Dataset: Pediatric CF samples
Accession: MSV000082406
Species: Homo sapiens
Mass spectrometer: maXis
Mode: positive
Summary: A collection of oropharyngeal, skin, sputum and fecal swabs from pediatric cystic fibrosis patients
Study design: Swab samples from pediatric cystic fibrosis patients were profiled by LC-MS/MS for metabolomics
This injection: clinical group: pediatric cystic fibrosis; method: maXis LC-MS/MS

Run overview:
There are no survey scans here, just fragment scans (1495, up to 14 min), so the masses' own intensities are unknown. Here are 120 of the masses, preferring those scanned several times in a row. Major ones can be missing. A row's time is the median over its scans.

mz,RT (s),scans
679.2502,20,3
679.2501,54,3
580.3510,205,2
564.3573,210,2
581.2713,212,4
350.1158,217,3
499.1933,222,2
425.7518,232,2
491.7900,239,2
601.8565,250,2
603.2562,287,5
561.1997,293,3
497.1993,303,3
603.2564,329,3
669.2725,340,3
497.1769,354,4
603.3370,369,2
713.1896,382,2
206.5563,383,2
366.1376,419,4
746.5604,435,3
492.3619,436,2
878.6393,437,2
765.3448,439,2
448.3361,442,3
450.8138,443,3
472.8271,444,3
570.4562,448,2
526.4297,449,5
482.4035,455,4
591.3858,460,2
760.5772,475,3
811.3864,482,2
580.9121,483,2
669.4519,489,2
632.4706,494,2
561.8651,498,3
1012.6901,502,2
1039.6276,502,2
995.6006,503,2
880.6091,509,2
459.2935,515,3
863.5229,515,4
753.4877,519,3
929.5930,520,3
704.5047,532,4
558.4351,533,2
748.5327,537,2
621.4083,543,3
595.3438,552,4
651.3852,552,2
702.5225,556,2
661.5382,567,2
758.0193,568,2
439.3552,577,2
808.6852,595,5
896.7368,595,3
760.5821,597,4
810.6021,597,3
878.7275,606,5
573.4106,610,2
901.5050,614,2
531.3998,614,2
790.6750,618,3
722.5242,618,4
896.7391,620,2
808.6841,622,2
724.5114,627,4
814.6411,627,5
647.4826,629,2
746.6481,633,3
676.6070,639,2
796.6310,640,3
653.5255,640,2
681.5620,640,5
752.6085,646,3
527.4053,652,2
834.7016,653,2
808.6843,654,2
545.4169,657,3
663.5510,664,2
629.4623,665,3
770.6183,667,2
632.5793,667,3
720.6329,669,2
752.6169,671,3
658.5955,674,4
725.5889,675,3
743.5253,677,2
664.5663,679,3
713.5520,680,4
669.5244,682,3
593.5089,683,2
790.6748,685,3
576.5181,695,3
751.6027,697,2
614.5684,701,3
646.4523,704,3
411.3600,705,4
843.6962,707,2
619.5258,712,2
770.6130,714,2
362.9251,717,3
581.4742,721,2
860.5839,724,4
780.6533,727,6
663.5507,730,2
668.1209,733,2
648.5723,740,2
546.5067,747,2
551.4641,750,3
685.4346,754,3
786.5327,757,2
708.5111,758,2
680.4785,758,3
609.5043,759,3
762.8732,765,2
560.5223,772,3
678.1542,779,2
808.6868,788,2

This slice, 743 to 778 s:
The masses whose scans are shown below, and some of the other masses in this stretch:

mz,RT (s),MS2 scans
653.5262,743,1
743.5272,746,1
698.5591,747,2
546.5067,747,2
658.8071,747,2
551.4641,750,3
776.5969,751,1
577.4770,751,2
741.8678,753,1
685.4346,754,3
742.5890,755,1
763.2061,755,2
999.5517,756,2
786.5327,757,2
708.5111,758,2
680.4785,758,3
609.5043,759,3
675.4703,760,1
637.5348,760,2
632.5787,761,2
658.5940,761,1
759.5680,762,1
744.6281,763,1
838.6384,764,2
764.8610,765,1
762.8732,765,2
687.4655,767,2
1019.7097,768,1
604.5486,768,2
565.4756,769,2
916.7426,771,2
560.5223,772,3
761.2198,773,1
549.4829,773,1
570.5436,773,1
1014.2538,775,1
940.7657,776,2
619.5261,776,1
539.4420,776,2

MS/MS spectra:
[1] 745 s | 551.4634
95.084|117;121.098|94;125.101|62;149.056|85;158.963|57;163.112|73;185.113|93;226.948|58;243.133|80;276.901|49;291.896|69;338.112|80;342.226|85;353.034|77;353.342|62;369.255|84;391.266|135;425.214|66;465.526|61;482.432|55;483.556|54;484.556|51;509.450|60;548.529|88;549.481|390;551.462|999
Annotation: Composition C32H64NaO5+; not identified further. This ion alone may not settle the call.

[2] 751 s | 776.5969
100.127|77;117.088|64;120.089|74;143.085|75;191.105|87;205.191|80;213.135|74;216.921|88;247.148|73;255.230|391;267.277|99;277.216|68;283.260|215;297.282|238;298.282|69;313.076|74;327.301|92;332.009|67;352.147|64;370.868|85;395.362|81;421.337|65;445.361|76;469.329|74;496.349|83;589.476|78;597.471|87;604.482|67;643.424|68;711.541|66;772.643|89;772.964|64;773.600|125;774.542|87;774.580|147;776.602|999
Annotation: Tentative composition C44H83NNaO8+. This ion alone may not settle the call.

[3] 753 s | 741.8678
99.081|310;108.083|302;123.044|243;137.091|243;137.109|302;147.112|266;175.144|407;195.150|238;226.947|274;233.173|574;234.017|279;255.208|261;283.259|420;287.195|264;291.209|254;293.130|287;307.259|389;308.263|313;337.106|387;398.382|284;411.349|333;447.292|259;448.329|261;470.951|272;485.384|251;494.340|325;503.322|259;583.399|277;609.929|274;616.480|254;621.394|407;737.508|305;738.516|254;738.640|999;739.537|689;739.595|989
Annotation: Fragments with one fitting formula: 147.112 C6H15N2O2+, 123.044 C7H7O2+, 99.081 C6H11O+. No formula scored well. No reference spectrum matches.

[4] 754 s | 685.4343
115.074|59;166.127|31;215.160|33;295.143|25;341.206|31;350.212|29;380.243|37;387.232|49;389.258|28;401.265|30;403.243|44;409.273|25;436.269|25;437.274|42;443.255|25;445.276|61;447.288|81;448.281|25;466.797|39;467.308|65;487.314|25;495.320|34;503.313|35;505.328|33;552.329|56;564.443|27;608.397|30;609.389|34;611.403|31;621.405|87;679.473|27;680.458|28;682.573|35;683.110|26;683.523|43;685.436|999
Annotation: Composition C42H63NaO4P+; not identified further. This ion alone may not settle the call.

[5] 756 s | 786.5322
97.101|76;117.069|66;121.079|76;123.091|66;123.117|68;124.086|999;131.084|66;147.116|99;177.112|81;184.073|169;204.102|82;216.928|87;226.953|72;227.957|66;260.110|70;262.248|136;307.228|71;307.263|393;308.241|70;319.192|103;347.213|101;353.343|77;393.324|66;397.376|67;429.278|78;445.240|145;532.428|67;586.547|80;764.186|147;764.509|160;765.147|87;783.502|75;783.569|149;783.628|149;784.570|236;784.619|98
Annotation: Fragments with one fitting formula: 147.116 C11H15+, 123.117 C9H15+, 123.091 C7H11N2+, 117.069 C9H9+, 97.101 C7H13+. No formula scored well. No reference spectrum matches.

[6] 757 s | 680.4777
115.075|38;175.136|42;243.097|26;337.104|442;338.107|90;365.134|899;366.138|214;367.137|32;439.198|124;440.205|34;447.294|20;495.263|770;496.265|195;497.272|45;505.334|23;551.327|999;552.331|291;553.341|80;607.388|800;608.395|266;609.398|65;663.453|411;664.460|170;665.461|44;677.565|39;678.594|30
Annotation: Likely Tris(2,4-di-tert-butylphenyl)phosphate, CC(C)(C)c1ccc(OP(=O)(Oc2ccc(C(C)(C)C)cc2C(C)(C)C)Oc2ccc(C(C)(C)C)cc2C(C)(C)C)c(C(C)(C)C)c1 (C42H63O4P, [M+NH4]+). A better scan would help confirm this. (p = 0.75).
Assigned peaks:
- 664.460 C42H65O4P+•
- 663.453 C42H64O4P+
- 608.395 C38H57O4P+•
- 607.388 C38H56O4P+
- 553.341 C34H50O4P+
- 551.327 C34H48O4P+
- 495.263 C30H40O4P+
Candidates for C42H63O4P [M+NH4]+, with the chance of each:
- 75% Tris(2,4-di-tert-butylphenyl)phosphate, CC(C)(C)c1ccc(OP(=O)(Oc2ccc(C(C)(C)C)cc2C(C)(C)C)Oc2ccc(C(C)(C)C)cc2C(C)(C)C)c(C(C)(C)C)c1
- 25% none of these

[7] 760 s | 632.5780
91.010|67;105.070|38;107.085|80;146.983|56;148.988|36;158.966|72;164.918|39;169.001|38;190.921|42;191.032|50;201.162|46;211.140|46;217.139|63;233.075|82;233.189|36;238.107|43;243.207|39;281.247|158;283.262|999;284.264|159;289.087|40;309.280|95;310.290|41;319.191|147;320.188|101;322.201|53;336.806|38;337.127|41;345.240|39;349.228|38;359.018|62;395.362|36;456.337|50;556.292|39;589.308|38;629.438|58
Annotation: Tentatively CCCCCCCCCCCCCCCC(=O)OCCOCCOCCOCCOCCCCCCCCCCCCC or a related isomer (C37H74O6, [M+NH4]+). A better scan would help confirm this. (p = 0.50).
Assigned peaks:
- 283.262 C18H35O2+
- 281.247 C18H33O2+
- 107.085 C8H11+
Candidates for C37H74O6 [M+NH4]+, with the chance of each:
- 32% CCCCCCCCCCCCCCCC(=O)OCCOCCOCCOCCOCCCCCCCCCCCCC
- 68% none of these

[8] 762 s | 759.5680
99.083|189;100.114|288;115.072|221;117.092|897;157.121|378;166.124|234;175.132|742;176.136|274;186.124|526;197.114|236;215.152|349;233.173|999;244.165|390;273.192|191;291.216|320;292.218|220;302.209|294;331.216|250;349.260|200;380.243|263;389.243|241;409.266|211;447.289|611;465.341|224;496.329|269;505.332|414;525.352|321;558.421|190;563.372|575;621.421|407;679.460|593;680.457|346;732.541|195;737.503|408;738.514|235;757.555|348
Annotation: Tentative composition C42H81NO8P+. What was isolated is the M+1 isotope of that ion.

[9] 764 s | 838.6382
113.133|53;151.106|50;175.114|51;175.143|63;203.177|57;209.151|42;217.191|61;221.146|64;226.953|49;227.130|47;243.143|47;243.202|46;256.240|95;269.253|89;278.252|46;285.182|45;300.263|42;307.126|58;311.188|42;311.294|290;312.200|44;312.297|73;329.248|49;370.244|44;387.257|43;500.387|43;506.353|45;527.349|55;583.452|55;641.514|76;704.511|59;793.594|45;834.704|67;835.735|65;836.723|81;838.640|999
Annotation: Tentative composition C46H89NNaO10+. This ion alone may not settle the call.

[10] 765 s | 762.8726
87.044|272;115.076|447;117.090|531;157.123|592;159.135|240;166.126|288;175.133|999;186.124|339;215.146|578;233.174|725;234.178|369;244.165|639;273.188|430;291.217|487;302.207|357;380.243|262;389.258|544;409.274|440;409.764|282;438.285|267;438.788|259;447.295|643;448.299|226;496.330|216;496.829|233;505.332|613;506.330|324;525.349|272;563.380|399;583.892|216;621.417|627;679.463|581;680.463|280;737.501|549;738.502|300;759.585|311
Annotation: Fragments with one fitting formula: 115.076 C6H11O2+, 87.044 C4H7O2+. No formula scored well. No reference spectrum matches.

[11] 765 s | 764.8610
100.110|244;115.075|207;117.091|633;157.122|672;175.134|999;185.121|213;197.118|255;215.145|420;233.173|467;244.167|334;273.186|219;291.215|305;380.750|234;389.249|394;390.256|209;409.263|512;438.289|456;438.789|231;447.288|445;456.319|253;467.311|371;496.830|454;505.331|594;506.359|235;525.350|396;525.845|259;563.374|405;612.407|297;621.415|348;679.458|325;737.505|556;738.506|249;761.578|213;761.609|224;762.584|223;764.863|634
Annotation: Fragments with one fitting formula: 157.122 C9H17O2+, 117.091 C6H13O2+, 115.075 C6H11O2+. No formula scored well. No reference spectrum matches.

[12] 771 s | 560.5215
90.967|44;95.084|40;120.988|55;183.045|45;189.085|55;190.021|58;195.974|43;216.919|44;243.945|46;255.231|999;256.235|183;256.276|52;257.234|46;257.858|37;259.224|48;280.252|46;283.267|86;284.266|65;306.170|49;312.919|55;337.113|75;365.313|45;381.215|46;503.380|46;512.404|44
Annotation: Tentative composition C33H70NO5+. A better scan would help confirm this. (p = 0.73).
Assigned peaks:
- 255.231 C16H31O2+

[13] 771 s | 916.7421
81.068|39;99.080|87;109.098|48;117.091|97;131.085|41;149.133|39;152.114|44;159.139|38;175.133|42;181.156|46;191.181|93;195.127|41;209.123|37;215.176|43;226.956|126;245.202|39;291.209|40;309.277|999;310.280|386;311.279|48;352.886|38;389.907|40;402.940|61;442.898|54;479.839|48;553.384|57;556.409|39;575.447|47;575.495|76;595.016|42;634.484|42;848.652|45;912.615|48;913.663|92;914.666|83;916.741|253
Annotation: Fragments with one fitting formula: 117.091 C6H13O2+, 99.080 C6H11O+. No formula scored well. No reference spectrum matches.

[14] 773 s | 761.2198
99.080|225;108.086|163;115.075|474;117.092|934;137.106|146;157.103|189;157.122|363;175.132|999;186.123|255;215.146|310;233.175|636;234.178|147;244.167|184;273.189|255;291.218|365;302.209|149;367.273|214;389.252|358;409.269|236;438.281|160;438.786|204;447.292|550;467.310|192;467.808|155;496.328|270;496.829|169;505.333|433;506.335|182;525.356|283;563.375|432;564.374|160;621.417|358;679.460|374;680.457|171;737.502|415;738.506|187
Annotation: Fragments with one fitting formula: 115.075 C6H11O2+, 99.080 C6H11O+. No formula scored well. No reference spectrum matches.

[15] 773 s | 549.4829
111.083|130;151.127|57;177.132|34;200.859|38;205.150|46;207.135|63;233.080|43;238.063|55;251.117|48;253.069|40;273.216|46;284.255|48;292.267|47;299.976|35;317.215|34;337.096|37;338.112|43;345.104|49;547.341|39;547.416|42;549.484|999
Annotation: Tentative composition C33H66NaO4+. This ion alone may not settle the call.

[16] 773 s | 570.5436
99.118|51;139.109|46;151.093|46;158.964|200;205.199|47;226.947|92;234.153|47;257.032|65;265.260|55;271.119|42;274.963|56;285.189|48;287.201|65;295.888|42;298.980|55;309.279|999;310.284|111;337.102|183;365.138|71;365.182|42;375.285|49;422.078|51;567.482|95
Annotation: Tentative composition C35H72NO4+. (p = 0.55).
Assigned peaks:
- 309.279 C20H37O2+

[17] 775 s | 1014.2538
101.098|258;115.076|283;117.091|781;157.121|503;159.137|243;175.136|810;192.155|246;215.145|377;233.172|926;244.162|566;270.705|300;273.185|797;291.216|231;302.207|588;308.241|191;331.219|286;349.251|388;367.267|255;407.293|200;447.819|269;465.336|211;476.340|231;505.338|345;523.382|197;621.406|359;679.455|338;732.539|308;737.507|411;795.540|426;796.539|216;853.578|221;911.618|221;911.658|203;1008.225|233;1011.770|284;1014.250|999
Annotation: Fragments with one fitting formula: 117.091 C6H13O2+, 115.076 C6H11O2+. No formula scored well. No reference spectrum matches.

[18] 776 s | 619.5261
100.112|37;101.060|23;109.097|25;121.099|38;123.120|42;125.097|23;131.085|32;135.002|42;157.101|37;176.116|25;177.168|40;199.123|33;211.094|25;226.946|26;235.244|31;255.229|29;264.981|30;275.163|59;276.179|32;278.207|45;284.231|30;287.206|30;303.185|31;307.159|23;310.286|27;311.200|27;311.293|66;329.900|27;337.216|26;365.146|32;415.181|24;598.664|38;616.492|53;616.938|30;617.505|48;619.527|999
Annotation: Tentative composition C39H71O5+. A better scan would help confirm this.

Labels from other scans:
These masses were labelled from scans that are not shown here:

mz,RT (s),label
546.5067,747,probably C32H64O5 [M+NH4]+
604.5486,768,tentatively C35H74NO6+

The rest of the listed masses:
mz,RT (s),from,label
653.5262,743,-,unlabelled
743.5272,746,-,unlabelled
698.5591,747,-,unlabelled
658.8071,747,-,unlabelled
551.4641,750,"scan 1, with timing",probably [M+Na]+ of the molecule that gives 546.5067 (C32H64O5)
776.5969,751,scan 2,tentatively C44H83NNaO8+
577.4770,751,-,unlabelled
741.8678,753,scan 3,unlabelled
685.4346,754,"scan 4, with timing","probably [M+Na]+ of the molecule that gives 680.4785 (likely Tris(2,4-di-tert-butylphenyl)phosphate), usually a lab contaminant"
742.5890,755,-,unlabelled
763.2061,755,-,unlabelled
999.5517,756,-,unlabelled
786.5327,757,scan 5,unlabelled
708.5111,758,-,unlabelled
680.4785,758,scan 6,"likely Tris(2,4-di-tert-butylphenyl)phosphate, C42H63O4P [M+NH4]+, usually a lab contaminant"
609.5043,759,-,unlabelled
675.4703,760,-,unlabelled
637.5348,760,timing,"probably [M+Na]+ of the molecule that gives 632.5787 (C37H74O6), usually a lab contaminant"
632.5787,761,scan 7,"tentatively CCCCCCCCCCCCCCCC(=O)OCCOCCOCCOCCOCCCCCCCCCCCCC or an isomer, C37H74O6 [M+NH4]+, usually a lab contaminant"
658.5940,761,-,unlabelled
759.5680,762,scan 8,perhaps an isotope peak of C42H81NO8P+
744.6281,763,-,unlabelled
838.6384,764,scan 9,tentatively C46H89NNaO10+
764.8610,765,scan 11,unlabelled
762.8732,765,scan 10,unlabelled
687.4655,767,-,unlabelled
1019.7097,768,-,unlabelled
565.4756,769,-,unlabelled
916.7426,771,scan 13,unlabelled
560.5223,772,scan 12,tentatively C33H70NO5+
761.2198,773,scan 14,unlabelled
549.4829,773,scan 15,tentatively C33H66NaO4+
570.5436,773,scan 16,tentatively C35H72NO4+
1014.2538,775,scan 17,unlabelled
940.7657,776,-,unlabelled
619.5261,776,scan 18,tentatively C39H71O5+
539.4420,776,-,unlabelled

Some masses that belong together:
- At 747 s, 2 masses probably come from one molecule, C32H64O5: 546.5067 [M+NH4]+ and 551.4641 [M+Na]+.
- At 758 s, 2 masses probably come from one molecule, likely Tris(2,4-di-tert-butylphenyl)phosphate (C42H63O4P), usually a lab contaminant: 680.4785 [M+NH4]+ and 685.4346 [M+Na]+.
- At 761 s, 2 masses probably come from one molecule, tentatively CCCCCCCCCCCCCCCC(=O)OCCOCCOCCOCCOCCCCCCCCCCCCC or an isomer (C37H74O6), usually a lab contaminant: 632.5787 [M+NH4]+ and 637.5348 [M+Na]+.